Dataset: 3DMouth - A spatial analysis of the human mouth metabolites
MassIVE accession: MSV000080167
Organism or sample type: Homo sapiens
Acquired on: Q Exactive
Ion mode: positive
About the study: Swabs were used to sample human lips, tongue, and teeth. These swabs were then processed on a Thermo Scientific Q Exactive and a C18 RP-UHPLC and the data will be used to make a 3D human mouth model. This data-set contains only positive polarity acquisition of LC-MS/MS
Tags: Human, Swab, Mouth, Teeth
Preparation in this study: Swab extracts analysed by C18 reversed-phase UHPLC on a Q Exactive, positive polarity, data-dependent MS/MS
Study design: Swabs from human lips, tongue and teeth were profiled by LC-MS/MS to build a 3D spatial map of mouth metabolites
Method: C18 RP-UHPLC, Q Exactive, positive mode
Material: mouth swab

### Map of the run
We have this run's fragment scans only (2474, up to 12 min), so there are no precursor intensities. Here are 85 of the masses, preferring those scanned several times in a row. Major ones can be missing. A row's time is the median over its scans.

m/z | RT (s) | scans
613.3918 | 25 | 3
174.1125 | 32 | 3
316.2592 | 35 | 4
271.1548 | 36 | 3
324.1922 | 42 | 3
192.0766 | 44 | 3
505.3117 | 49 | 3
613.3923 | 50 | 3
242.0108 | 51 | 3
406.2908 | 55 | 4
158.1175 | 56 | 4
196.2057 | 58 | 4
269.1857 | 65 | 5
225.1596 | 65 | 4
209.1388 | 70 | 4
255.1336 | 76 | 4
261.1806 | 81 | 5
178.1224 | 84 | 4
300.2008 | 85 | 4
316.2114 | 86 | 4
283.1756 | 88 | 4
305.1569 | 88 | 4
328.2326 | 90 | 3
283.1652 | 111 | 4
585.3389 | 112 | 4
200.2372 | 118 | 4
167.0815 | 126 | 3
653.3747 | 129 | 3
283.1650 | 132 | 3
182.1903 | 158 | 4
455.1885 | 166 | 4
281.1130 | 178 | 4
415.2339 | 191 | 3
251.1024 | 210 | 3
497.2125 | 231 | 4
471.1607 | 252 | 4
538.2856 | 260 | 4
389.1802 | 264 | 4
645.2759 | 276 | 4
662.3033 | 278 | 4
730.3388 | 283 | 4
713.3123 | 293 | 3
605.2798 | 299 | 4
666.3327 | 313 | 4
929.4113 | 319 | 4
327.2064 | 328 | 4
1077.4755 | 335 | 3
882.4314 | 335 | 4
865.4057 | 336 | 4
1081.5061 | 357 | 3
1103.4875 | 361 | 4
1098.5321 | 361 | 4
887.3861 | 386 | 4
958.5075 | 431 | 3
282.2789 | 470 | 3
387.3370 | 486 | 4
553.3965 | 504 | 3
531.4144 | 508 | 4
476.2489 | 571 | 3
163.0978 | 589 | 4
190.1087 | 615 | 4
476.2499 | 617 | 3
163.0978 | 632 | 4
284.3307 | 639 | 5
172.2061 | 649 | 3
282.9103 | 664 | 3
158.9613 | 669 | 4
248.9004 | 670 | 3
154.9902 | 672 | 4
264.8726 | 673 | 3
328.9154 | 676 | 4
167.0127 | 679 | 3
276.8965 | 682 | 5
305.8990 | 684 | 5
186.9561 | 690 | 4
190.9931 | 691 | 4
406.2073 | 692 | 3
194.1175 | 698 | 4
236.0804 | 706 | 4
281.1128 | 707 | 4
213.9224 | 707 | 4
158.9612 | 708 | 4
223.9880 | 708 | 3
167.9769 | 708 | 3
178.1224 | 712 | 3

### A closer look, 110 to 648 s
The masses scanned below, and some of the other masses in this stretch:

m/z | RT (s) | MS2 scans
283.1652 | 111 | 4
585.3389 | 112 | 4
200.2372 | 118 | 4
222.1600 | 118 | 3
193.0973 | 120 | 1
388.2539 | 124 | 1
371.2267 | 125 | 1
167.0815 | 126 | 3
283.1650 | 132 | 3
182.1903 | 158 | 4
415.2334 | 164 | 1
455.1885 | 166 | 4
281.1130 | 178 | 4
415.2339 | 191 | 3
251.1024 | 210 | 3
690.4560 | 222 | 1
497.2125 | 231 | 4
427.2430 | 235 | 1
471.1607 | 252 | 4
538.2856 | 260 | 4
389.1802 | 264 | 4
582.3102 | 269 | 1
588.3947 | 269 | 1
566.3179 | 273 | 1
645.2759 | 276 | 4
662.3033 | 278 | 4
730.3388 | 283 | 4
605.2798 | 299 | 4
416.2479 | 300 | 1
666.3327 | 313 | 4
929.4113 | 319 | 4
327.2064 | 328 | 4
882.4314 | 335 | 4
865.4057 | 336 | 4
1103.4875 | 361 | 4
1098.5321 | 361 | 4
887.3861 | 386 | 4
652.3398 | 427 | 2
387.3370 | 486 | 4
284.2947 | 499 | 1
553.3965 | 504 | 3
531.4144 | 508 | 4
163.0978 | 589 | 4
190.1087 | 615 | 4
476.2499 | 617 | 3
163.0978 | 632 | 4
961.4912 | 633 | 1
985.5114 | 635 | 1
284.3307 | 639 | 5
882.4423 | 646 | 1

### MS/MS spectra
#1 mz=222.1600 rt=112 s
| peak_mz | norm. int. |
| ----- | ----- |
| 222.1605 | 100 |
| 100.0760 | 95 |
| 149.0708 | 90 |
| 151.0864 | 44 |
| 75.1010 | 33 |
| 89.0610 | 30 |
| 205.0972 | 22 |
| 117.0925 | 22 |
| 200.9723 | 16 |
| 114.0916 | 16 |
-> C12H20N3O+; most likely C12H19N3O as [M+H]+. No structure assigned. (p = 0.96). Likely class: Benzene and substituted derivatives.
Fragment ions: 222.1605 precursor; 151.0864 C8H11N2O+ loss of C4H9N; 149.0708 C8H9N2O+ loss of C4H11N; 114.0916 C6H12NO+; 100.0760 C5H10NO+
Ranked candidates for C12H19N3O [M+H]+: 3-(3-amino-4-methylphenyl)-1,1-diethylurea, CCN(CC)C(=O)Nc1ccc(C)c(N)c1, p=12%; 3-(3-amino-2-methylphenyl)-1,1-diethylurea, CCN(CC)C(=O)Nc1cccc(N)c1C, p=11%; 3-(5-amino-2-methylphenyl)-1,1-diethylurea, CCN(CC)C(=O)Nc1cc(N)ccc1C, p=8%; not listed, p=69%

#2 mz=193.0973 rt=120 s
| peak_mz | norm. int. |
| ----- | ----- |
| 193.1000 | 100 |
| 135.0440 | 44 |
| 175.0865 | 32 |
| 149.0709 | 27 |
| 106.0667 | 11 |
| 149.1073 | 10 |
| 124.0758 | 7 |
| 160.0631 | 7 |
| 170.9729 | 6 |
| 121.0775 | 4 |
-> Composition C10H13N2O2+; not identified further. (p = 0.97).
Fragment ions: 193.1000 precursor; 175.0865 C10H11N2O+ loss of H2O; 149.1073 C9H13N2+ loss of CO2; 149.0709 C8H9N2O+ loss of C2H4O; 135.0440 C8H7O2+ loss of C2H6N2; 124.0758 C7H10NO+ loss of C3H3NO; 121.0775 C7H9N2+ loss of C3H4O2; 106.0667 C7H8N+ loss of C3H5NO2

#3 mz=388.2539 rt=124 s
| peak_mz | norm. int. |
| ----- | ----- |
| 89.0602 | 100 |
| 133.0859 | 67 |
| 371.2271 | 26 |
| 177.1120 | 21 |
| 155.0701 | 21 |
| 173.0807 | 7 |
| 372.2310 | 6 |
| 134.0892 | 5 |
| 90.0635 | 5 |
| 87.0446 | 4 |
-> Likely Octaethylene glycol, OCCOCCOCCOCCOCCOCCOCCOCCO (C16H34O9, [M+NH4]+). (p = 0.88). Likely class: Organooxygen compounds.
Fragment ions: 371.2271 C16H35O9+ loss of NH3; 177.1120 C8H17O4+ (piece *CCOCCOCCOCCO); 173.0807 C8H13O4+; 133.0859 C6H13O3+ (piece *CCOCCOCCO); 89.0602 C4H9O2+ (piece *CCOCCO); 87.0446 C4H7O2+
Ranked candidates for C16H34O9 [M+NH4]+: Octaethylene glycol, OCCOCCOCCOCCOCCOCCOCCOCCO, p=88%; not listed, p=12%

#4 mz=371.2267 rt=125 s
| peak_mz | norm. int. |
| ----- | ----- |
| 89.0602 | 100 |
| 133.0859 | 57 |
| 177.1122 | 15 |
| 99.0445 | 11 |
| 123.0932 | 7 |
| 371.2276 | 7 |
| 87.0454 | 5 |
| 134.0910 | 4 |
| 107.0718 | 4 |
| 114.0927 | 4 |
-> Comes out with scan 3, and together they fit one molecule, C16H34O9, as [M+NH4]+ there and [M+H]+ here. The ion is then C16H35O9+.
Fragment ions: 371.2276 precursor; 177.1122 C8H17O4+; 133.0859 C6H13O3+; 107.0718 C4H11O3+; 99.0445 C5H7O2+; 89.0602 C4H9O2+; 87.0454 C4H7O2+

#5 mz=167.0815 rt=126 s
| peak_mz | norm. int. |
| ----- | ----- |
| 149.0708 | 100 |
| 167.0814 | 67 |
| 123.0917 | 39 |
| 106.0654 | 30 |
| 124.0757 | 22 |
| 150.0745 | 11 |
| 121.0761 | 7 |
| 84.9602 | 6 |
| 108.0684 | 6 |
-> C8H11N2O2+; most likely C8H10N2O2 as [M+H]+. No structure assigned. (p = 0.98).
Fragment ions: 167.0814 precursor; 149.0708 C8H9N2O+ loss of H2O; 124.0757 C7H10NO+ loss of HNCO; 123.0917 C7H11N2+ loss of CO2; 121.0761 C7H9N2+ loss of CH2O2; 106.0654 C7H8N+ loss of CH3NO2

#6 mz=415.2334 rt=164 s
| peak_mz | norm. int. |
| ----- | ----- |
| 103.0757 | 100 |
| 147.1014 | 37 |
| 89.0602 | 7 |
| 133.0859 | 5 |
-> Best ion formula, uncertain: C22H31N4O4+. This ion alone may not settle the call. (p = 0.60).
Fragment ions: 147.1014 C7H15O3+; 103.0757 C5H11O2+

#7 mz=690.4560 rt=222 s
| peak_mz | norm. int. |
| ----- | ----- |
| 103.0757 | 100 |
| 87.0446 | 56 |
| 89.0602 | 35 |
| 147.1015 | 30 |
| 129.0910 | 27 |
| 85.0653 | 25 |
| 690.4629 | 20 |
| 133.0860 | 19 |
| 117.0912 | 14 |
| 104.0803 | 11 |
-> Best ion formula, uncertain: C32H68NO14+. (p = 0.52).
Fragment ions: 690.4629 precursor; 147.1015 C7H15O3+; 133.0860 C6H13O3+; 129.0910 C7H13O2+; 117.0912 C6H13O2+; 103.0757 C5H11O2+; 89.0602 C4H9O2+; 87.0446 C4H7O2+; 85.0653 C5H9O+

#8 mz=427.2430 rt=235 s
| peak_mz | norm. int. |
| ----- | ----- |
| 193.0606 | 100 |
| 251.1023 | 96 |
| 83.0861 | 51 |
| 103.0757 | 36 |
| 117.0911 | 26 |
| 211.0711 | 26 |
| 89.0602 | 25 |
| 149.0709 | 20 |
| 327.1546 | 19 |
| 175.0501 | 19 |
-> Best ion formula, uncertain: C21H35N2O7+. (p = 0.81).
Fragment ions: 327.1546 C15H23N2O6+; 251.1023 C12H15N2O4+; 211.0711 C9H11N2O4+; 193.0606 C9H9N2O3+; 175.0501 C9H7N2O2+; 149.0709 C8H9N2O+; 117.0911 C6H13O2+; 103.0757 C5H11O2+; 89.0602 C4H9O2+; 83.0861 C6H11+

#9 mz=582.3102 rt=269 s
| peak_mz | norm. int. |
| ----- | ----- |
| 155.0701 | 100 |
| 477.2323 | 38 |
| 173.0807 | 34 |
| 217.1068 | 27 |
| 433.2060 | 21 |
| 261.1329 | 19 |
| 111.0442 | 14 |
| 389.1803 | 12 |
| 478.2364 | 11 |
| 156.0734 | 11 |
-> Best ion formula, uncertain: C26H48NO13+. (p = 0.54).
Fragment ions: 477.2323 C22H37O11+; 433.2060 C20H33O10+; 389.1803 C18H29O9+; 261.1329 C12H21O6+; 217.1068 C10H17O5+; 173.0807 C8H13O4+; 111.0442 C6H7O2+

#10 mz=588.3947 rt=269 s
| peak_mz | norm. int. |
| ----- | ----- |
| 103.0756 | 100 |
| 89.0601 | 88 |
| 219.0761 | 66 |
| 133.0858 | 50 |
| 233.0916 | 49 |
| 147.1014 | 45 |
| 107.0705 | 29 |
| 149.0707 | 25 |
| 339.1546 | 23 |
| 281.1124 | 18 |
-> Best ion formula, uncertain: C27H58NO12+. (p = 0.73).
Fragment ions: 147.1014 C7H15O3+; 133.0858 C6H13O3+; 107.0705 C4H11O3+; 103.0756 C5H11O2+; 89.0601 C4H9O2+

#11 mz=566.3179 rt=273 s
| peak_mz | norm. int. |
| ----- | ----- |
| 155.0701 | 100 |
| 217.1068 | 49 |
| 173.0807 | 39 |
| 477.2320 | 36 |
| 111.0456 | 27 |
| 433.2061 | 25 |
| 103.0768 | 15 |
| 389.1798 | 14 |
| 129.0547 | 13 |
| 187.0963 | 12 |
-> No confident formula. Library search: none.

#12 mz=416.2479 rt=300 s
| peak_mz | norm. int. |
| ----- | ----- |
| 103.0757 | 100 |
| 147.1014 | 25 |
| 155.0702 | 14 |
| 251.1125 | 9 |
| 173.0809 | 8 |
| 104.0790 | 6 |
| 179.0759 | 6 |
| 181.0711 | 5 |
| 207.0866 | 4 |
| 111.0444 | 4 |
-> Best ion formula, uncertain: C17H38NO10+. This spectrum alone may not be enough to confirm it. (p = 0.68).
Fragment ions: 207.0866 C8H15O6+; 181.0711 C6H13O6+; 173.0809 C8H13O4+; 147.1014 C7H15O3+; 111.0444 C6H7O2+; 103.0757 C5H11O2+

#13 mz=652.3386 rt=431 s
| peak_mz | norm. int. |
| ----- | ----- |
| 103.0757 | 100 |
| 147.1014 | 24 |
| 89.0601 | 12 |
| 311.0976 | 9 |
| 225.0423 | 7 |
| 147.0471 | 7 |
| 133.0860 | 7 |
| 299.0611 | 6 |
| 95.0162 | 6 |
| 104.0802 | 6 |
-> Best ion formula, uncertain: C29H46N7O10+. This spectrum alone may not be enough to confirm it. (p = 0.61).
Fragment ions: 147.1014 C7H15O3+; 133.0860 C6H13O3+; 103.0757 C5H11O2+; 89.0601 C4H9O2+

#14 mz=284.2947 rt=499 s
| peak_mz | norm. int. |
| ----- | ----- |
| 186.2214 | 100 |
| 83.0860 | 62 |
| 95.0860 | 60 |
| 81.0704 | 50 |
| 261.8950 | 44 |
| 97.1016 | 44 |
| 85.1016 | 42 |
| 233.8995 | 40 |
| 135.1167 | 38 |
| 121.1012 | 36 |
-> C18H38NO+; most likely C18H37NO as [M+H]+. No structure assigned. (p = 0.75).
Fragment ions: 186.2214 C12H28N+ loss of C6H10O; 135.1167 C10H15+; 121.1012 C9H13+; 97.1016 C7H13+; 95.0860 C7H11+; 85.1016 C6H13+; 83.0860 C6H11+; 81.0704 C6H9+

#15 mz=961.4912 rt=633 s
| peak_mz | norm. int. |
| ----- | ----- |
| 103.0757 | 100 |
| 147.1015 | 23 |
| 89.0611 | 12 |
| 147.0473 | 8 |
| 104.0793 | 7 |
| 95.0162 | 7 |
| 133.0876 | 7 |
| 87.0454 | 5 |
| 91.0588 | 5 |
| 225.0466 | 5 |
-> By mass alone: 89.0611 C4H9O2+, 87.0454 C4H7O2+. No confident formula. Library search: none.

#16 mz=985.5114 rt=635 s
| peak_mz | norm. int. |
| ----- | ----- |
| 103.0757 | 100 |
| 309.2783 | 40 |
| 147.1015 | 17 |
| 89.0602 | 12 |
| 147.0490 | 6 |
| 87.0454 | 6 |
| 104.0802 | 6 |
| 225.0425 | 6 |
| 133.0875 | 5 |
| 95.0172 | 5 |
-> By mass alone: 89.0602 C4H9O2+, 87.0454 C4H7O2+. No confident formula. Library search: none.

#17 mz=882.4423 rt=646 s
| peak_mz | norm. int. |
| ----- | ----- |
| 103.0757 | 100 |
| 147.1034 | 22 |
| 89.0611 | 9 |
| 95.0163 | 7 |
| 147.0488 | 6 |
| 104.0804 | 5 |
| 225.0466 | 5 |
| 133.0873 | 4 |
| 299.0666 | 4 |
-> [2M+NH4]+ of C20H32O10; best candidate, uncertain: 1,4,7,14,17,20-hexaoxacyclohexacosane-8,13,21,26-tetrone, O=C1CCCCC(=O)OCCOCCOC(=O)CCCCC(=O)OCCOCCO1. (p = 0.56). Likely class: Carboxylic acids and derivatives. This ion alone may not settle the call.
Fragment ions: 147.1034 C7H15O3+; 133.0873 C6H13O3+; 103.0757 C5H11O2+; 89.0611 C4H9O2+

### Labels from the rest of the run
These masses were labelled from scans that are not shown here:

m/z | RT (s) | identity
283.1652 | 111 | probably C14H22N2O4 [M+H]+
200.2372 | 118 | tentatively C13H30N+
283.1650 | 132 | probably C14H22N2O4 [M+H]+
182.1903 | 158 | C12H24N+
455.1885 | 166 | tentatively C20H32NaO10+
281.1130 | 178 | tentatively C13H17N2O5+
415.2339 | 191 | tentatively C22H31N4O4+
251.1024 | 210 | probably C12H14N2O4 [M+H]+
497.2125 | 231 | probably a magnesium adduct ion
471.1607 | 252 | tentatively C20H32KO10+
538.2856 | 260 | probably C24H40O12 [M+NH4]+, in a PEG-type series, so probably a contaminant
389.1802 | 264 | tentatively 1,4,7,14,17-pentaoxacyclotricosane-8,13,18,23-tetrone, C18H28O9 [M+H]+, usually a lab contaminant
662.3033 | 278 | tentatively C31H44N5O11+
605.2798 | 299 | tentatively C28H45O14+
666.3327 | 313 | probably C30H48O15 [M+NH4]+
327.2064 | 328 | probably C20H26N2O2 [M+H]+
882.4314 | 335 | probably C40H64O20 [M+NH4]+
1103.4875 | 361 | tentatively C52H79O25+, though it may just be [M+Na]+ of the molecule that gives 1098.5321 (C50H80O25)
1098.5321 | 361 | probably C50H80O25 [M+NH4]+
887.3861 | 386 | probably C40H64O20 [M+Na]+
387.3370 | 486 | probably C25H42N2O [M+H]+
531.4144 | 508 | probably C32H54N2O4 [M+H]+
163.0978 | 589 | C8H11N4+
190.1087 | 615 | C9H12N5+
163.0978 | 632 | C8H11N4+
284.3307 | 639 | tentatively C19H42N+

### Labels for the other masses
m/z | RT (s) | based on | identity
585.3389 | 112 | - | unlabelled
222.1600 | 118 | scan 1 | probably C12H19N3O [M+H]+
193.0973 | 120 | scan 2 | C10H13N2O2+
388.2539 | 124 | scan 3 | likely Octaethylene glycol, C16H34O9 [M+NH4]+, usually a lab contaminant
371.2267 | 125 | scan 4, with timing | probably [M+H]+ of the molecule that gives 388.2539 (likely Octaethylene glycol), usually a lab contaminant
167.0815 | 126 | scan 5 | probably C8H10N2O2 [M+H]+
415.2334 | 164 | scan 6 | tentatively C22H31N4O4+
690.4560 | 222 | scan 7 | tentatively C32H68NO14+
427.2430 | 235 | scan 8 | tentatively C21H35N2O7+
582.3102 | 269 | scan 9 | tentatively C26H48NO13+, in a PEG-type series, so probably a contaminant
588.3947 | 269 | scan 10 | tentatively C27H58NO12+
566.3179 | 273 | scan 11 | unlabelled
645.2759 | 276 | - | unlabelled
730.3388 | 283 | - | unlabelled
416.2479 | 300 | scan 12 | tentatively C17H38NO10+
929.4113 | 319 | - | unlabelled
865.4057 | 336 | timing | probably [M+H]+ of the molecule that gives 882.4314 (C40H64O20)
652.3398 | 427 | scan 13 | tentatively C29H46N7O10+
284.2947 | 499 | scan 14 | probably C18H37NO [M+H]+
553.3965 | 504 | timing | probably [M+Na]+ of the molecule that gives 531.4144 (C32H54N2O4)
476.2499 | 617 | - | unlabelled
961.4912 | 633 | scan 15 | unlabelled
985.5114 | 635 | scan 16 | unlabelled
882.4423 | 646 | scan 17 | tentatively 1,4,7,14,17,20-hexaoxacyclohexacosane-8,13,21,26-tetrone, C20H32O10 [2M+NH4]+, usually a lab contaminant

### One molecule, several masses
- At 124 s, 2 masses probably come from one molecule, likely Octaethylene glycol (C16H34O9), usually a lab contaminant: 388.2539 [M+NH4]+ and 371.2267 [M+H]+.
- At 335 s, 2 masses probably come from one molecule, C40H64O20: 882.4314 [M+NH4]+ and 865.4057 [M+H]+.
- At 508 s, 2 masses probably come from one molecule, C32H54N2O4: 531.4144 [M+H]+ and 553.3965 [M+Na]+.